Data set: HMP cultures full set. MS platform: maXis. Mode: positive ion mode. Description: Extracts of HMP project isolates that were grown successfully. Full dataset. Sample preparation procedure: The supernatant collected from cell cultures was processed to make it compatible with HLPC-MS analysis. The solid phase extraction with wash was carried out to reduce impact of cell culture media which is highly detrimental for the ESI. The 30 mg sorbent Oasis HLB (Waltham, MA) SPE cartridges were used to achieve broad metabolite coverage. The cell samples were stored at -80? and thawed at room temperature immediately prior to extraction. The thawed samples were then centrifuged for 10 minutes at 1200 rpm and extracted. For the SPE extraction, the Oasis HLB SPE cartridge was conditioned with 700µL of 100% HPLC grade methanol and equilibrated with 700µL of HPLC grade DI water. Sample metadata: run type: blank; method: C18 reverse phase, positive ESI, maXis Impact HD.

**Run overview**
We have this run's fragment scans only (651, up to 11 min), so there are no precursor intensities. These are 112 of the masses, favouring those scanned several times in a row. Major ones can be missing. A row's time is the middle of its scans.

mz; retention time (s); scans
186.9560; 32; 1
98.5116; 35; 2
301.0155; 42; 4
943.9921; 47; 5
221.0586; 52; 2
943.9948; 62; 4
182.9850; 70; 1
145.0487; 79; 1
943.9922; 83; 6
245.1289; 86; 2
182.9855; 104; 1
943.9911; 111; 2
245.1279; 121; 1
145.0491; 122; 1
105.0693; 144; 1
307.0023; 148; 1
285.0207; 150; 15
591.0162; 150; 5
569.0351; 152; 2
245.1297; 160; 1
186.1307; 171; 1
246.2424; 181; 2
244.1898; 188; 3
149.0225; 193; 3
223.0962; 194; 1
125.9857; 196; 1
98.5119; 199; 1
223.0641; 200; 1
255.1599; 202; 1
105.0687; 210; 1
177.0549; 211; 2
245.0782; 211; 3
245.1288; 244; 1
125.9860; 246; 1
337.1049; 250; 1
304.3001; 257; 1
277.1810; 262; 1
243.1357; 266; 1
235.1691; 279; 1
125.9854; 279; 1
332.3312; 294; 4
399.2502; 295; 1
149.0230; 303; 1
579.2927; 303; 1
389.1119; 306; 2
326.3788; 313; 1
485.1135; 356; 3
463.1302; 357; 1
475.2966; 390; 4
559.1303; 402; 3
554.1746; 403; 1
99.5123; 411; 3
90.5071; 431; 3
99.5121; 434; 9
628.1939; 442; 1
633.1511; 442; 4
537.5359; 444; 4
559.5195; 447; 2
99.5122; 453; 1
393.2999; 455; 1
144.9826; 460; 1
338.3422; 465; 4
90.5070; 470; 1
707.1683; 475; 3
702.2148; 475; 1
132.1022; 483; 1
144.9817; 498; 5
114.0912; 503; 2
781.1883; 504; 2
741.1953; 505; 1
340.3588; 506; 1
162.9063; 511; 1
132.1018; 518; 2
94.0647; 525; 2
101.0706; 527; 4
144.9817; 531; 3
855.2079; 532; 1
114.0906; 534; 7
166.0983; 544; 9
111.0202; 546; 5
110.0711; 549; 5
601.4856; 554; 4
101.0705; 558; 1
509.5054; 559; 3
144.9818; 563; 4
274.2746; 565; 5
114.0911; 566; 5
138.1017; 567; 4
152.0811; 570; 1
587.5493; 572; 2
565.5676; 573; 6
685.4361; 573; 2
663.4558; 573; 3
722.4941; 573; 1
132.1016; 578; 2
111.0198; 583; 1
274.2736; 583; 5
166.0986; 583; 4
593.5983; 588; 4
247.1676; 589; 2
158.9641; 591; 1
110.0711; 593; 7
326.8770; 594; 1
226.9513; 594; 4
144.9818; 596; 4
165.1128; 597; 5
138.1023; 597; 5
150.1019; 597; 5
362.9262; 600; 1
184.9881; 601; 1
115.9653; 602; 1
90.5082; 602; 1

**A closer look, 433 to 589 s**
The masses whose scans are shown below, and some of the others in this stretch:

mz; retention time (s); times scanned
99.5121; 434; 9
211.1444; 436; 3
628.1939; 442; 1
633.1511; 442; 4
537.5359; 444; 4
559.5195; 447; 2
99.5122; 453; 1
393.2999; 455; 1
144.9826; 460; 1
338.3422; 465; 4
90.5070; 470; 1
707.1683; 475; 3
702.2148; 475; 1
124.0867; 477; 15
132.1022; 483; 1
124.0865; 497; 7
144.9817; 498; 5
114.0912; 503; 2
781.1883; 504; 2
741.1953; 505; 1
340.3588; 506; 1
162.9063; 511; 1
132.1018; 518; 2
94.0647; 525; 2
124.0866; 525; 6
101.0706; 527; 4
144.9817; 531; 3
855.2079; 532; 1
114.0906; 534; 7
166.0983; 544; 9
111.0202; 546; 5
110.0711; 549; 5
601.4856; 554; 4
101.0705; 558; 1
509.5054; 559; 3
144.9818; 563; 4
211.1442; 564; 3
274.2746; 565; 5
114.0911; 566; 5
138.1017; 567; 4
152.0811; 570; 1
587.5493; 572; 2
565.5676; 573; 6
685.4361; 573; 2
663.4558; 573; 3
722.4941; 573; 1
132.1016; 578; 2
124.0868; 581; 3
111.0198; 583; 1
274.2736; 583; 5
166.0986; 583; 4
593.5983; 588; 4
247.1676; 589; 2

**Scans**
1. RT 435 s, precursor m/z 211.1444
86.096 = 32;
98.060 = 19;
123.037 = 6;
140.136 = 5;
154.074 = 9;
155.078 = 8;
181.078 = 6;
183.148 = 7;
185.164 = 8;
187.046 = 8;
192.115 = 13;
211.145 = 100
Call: Likely formula C11H18N2O2 ([M+H]+, ion C11H19N2O2+). Estimated probability 0.93.
Structure candidates for C11H18N2O2 [M+H]+, most likely first: 29% Cyclo(proline-leucine), CC(C)CC1NC(=O)C2CCCN2C1=O | 4% CCCCC1NC(=O)C2CCCN2C1=O | 67% none of these

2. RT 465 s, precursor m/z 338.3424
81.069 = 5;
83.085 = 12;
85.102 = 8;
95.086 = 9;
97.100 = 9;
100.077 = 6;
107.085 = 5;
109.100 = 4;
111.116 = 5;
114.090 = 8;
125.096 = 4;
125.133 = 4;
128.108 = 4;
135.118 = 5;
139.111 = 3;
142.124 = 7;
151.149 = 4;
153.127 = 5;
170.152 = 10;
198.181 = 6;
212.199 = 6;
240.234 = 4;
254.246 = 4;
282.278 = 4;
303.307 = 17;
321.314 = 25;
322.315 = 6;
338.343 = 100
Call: Likely formula C22H43NO ([M+H]+, ion C22H44NO+). Estimated probability 0.96.

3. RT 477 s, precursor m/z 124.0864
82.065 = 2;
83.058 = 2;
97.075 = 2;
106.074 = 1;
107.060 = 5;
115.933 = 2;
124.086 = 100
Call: Composition C6H10N3+; not identified further. Estimated probability 1.00.

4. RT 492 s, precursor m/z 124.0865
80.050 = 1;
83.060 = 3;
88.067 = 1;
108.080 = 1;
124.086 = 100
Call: Composition C6H10N3+; not identified further. Estimated probability 0.99.

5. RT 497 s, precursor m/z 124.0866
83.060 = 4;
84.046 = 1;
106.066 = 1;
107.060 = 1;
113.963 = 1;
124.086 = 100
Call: Composition C6H10N3+; not identified further. Estimated probability 1.00.

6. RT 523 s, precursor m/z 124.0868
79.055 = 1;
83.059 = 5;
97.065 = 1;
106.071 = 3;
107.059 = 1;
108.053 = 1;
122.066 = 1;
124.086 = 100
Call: Composition C6H10N3+; not identified further. Estimated probability 1.00.

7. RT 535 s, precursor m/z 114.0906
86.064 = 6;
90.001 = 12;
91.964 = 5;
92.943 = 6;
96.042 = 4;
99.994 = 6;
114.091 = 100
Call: Tentative composition C6H12NO+. A better scan would help confirm this.

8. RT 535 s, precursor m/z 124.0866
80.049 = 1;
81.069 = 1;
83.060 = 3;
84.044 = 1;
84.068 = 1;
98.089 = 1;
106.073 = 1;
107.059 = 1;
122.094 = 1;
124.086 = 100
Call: Composition C6H10N3+; not identified further. Estimated probability 1.00.

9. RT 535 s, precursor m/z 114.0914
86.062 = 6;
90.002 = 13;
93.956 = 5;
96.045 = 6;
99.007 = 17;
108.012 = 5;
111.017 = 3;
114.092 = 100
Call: Tentative composition C6H12NO+.

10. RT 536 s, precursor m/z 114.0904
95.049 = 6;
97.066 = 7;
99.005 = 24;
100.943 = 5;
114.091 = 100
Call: Composition C6H12NO+; not identified further. A better scan would help confirm this.

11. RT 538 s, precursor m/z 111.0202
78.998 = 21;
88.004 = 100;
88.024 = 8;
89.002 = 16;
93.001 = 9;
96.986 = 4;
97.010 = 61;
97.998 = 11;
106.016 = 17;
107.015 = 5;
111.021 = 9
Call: Tentative composition C2H8O3P+. A better scan would help confirm this. Some main peaks are unassigned, so the spectrum may be mixed.

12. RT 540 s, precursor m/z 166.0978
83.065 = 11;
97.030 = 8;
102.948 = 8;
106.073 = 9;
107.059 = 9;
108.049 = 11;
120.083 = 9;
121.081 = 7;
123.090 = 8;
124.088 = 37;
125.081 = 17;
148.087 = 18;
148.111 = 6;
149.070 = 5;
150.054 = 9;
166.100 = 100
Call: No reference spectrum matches. Formula: undetermined. Mass differences fit NH3 to 149.070, H2O to 148.087, C2H2O to 124.088.

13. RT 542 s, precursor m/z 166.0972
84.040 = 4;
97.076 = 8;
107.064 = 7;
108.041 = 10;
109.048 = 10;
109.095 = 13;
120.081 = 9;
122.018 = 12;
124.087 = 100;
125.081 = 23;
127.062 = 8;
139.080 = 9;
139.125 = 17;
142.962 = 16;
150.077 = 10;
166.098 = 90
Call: Composition C8H12N3O+; not identified further. A better scan would help confirm this. Estimated probability 0.93.

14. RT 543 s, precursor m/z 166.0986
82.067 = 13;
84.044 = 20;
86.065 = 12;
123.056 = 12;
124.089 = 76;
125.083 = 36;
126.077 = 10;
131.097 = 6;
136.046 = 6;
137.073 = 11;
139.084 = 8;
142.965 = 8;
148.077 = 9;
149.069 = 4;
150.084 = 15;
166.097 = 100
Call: Tentative composition C8H12N3O+. A better scan would help confirm this.

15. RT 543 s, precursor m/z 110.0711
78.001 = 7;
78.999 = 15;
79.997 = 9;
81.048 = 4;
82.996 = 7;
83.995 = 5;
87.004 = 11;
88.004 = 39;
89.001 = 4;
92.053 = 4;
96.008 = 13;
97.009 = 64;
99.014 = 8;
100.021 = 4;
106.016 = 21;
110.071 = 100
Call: Composition C5H8N3+; not identified further. A better scan would help confirm this.

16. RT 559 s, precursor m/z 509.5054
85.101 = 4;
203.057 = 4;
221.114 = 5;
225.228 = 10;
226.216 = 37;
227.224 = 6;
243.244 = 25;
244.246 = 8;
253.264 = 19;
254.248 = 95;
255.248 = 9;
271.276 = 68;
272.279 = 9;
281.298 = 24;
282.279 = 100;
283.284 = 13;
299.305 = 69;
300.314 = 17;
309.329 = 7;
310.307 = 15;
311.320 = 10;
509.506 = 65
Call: Likely formula C32H64N2O2 ([M+H]+, ion C32H65N2O2+). Estimated probability 0.93.
Structure candidates for C32H64N2O2 [M+H]+, most likely first: 50% N-[2-(tetradecanoylamino)ethyl]hexadecanamide, CCCCCCCCCCCCCCCC(=O)NCCNC(=O)CCCCCCCCCCCCC | 50% none of these

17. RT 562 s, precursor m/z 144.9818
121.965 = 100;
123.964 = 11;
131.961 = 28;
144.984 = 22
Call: Likely inorganic or metal-containing ion. Estimated probability 0.80.

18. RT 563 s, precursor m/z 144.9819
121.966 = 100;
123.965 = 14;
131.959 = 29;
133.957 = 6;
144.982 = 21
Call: Likely inorganic or metal-containing ion. Estimated probability 0.80.

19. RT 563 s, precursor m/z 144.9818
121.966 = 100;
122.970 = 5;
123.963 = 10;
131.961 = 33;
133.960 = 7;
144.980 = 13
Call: Likely inorganic or metal-containing ion. Estimated probability 0.80.

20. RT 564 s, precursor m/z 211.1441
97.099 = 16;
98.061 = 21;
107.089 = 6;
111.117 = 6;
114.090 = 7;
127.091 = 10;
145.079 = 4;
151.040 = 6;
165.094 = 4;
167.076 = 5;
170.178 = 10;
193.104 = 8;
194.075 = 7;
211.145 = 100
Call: Likely formula C11H18N2O2 ([M+H]+, ion C11H19N2O2+).

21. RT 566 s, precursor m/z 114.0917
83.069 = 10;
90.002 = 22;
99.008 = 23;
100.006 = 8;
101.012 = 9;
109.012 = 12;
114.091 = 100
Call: Tentative composition C6H12NO+.

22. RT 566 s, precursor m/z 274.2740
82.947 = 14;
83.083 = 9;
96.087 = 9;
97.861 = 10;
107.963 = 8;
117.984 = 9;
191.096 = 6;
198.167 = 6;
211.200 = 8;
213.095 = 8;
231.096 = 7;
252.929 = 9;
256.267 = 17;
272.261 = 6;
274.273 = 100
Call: Composition C16H36NO2+; not identified further. A better scan would help confirm this.

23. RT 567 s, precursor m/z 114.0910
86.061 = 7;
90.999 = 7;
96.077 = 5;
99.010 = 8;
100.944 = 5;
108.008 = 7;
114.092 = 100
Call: Likely formula C6H11NO ([M+H]+, ion C6H12NO+).

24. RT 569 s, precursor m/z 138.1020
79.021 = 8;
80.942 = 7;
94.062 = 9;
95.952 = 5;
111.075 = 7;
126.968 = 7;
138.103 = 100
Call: Tentative composition C7H12N3+. A better scan would help confirm this.

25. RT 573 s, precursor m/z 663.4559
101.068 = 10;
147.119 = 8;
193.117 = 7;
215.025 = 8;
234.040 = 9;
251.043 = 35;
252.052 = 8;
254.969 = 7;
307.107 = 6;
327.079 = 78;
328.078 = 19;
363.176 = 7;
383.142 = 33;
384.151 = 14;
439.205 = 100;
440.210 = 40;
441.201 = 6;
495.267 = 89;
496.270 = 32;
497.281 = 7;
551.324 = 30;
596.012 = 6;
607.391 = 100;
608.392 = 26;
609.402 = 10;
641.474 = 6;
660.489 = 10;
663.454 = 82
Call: Level 3: C42H63O4P | [M+H]+ | Tris(2,4-di-tert-butylphenyl)phosphate or isomer | CC(C)(C)c1ccc(OP(=O)(Oc2ccc(C(C)(C)C)cc2C(C)(C)C)Oc2ccc(C(C)(C)C)cc2C(C)(C)C)c(C(C)(C)C)c1

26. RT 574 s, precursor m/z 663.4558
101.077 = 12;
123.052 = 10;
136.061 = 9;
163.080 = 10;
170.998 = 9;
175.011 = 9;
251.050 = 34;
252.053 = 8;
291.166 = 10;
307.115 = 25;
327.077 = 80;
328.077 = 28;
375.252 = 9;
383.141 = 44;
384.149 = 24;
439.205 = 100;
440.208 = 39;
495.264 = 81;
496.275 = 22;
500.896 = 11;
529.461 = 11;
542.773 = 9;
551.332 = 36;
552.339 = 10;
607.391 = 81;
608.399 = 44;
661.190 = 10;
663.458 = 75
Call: C42H63O4P, [M+H]+: Tris(2,4-di-tert-butylphenyl)phosphate or an isomer (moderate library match). CC(C)(C)c1ccc(OP(=O)(Oc2ccc(C(C)(C)C)cc2C(C)(C)C)Oc2ccc(C(C)(C)C)cc2C(C)(C)C)c(C(C)(C)C)c1

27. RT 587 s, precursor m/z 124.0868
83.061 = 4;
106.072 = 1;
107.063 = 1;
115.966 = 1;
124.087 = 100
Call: Composition C6H10N3+; not identified further. Estimated probability 1.00.

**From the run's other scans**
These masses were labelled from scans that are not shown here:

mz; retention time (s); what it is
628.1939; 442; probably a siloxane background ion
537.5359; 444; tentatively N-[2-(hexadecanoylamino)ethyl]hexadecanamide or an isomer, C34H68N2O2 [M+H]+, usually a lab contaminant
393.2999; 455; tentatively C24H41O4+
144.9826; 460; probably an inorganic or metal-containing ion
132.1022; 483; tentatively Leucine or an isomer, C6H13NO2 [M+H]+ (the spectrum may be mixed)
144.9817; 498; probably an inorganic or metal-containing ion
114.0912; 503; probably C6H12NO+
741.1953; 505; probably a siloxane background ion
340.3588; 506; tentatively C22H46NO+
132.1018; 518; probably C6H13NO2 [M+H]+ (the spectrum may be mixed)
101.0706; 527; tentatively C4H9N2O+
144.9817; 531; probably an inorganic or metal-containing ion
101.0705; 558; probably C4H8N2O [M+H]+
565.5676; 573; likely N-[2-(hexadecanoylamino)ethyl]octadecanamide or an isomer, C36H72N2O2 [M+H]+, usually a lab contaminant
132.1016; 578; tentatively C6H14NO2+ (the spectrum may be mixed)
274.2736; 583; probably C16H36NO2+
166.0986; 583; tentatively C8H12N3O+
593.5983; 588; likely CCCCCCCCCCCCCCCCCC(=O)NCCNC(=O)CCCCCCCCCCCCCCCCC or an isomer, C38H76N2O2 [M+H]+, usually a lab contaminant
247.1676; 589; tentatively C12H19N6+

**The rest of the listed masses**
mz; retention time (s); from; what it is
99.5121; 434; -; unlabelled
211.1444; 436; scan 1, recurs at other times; probably C11H18N2O2 [M+H]+ (perhaps background, or a peak's tail)
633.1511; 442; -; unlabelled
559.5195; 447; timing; probably [M+Na]+ of the molecule that gives 537.5359 (tentatively N-[2-(hexadecanoylamino)ethyl]hexadecanamide or an isomer), usually a lab contaminant
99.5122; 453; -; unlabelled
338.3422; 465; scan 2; probably C22H43NO [M+H]+
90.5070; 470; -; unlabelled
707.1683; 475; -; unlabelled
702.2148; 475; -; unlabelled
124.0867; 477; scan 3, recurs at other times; C6H10N3+ (perhaps background, or a peak's tail)
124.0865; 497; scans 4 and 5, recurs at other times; C6H10N3+ (perhaps background, or a peak's tail)
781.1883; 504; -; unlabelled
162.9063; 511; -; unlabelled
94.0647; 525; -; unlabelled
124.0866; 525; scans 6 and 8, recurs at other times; C6H10N3+ (perhaps background, or a peak's tail)
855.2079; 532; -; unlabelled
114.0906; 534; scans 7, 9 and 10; tentatively C6H12NO+
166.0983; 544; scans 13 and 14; probably C8H12N3O+
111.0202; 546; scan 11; tentatively C2H8O3P+ (the spectrum may be mixed)
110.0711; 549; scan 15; probably C5H8N3+
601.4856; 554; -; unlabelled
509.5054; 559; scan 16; probably C32H64N2O2 [M+H]+
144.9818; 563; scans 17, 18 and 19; probably an inorganic or metal-containing ion
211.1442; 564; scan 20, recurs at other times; probably C11H18N2O2 [M+H]+ (perhaps background, or a peak's tail)
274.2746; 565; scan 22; probably C16H36NO2+
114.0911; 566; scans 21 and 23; probably C6H11NO [M+H]+
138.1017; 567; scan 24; tentatively C7H12N3+
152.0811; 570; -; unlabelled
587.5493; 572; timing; probably [M+Na]+ of the molecule that gives 565.5676 (likely N-[2-(hexadecanoylamino)ethyl]octadecanamide or an isomer), usually a lab contaminant
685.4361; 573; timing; probably [M+Na]+ of the molecule that gives 663.4558 (tentatively Tris(2,4-di-tert-butylphenyl)phosphate or an isomer), usually a lab contaminant
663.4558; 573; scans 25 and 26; tentatively Tris(2,4-di-tert-butylphenyl)phosphate or an isomer, C42H63O4P [M+H]+, usually a lab contaminant
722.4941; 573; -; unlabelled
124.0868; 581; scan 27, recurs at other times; C6H10N3+ (perhaps background, or a peak's tail)
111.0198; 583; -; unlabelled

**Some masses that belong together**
- At 444 s, 2 masses probably come from one molecule, tentatively N-[2-(hexadecanoylamino)ethyl]hexadecanamide or an isomer (C34H68N2O2), usually a lab contaminant: 537.5359 [M+H]+ and 559.5195 [M+Na]+.
- At 573 s, 2 masses probably come from one molecule, likely N-[2-(hexadecanoylamino)ethyl]octadecanamide or an isomer (C36H72N2O2), usually a lab contaminant: 565.5676 [M+H]+ and 587.5493 [M+Na]+.
- At 573 s, 2 masses probably come from one molecule, tentatively Tris(2,4-di-tert-butylphenyl)phosphate or an isomer (C42H63O4P), usually a lab contaminant: 663.4558 [M+H]+ and 685.4361 [M+Na]+.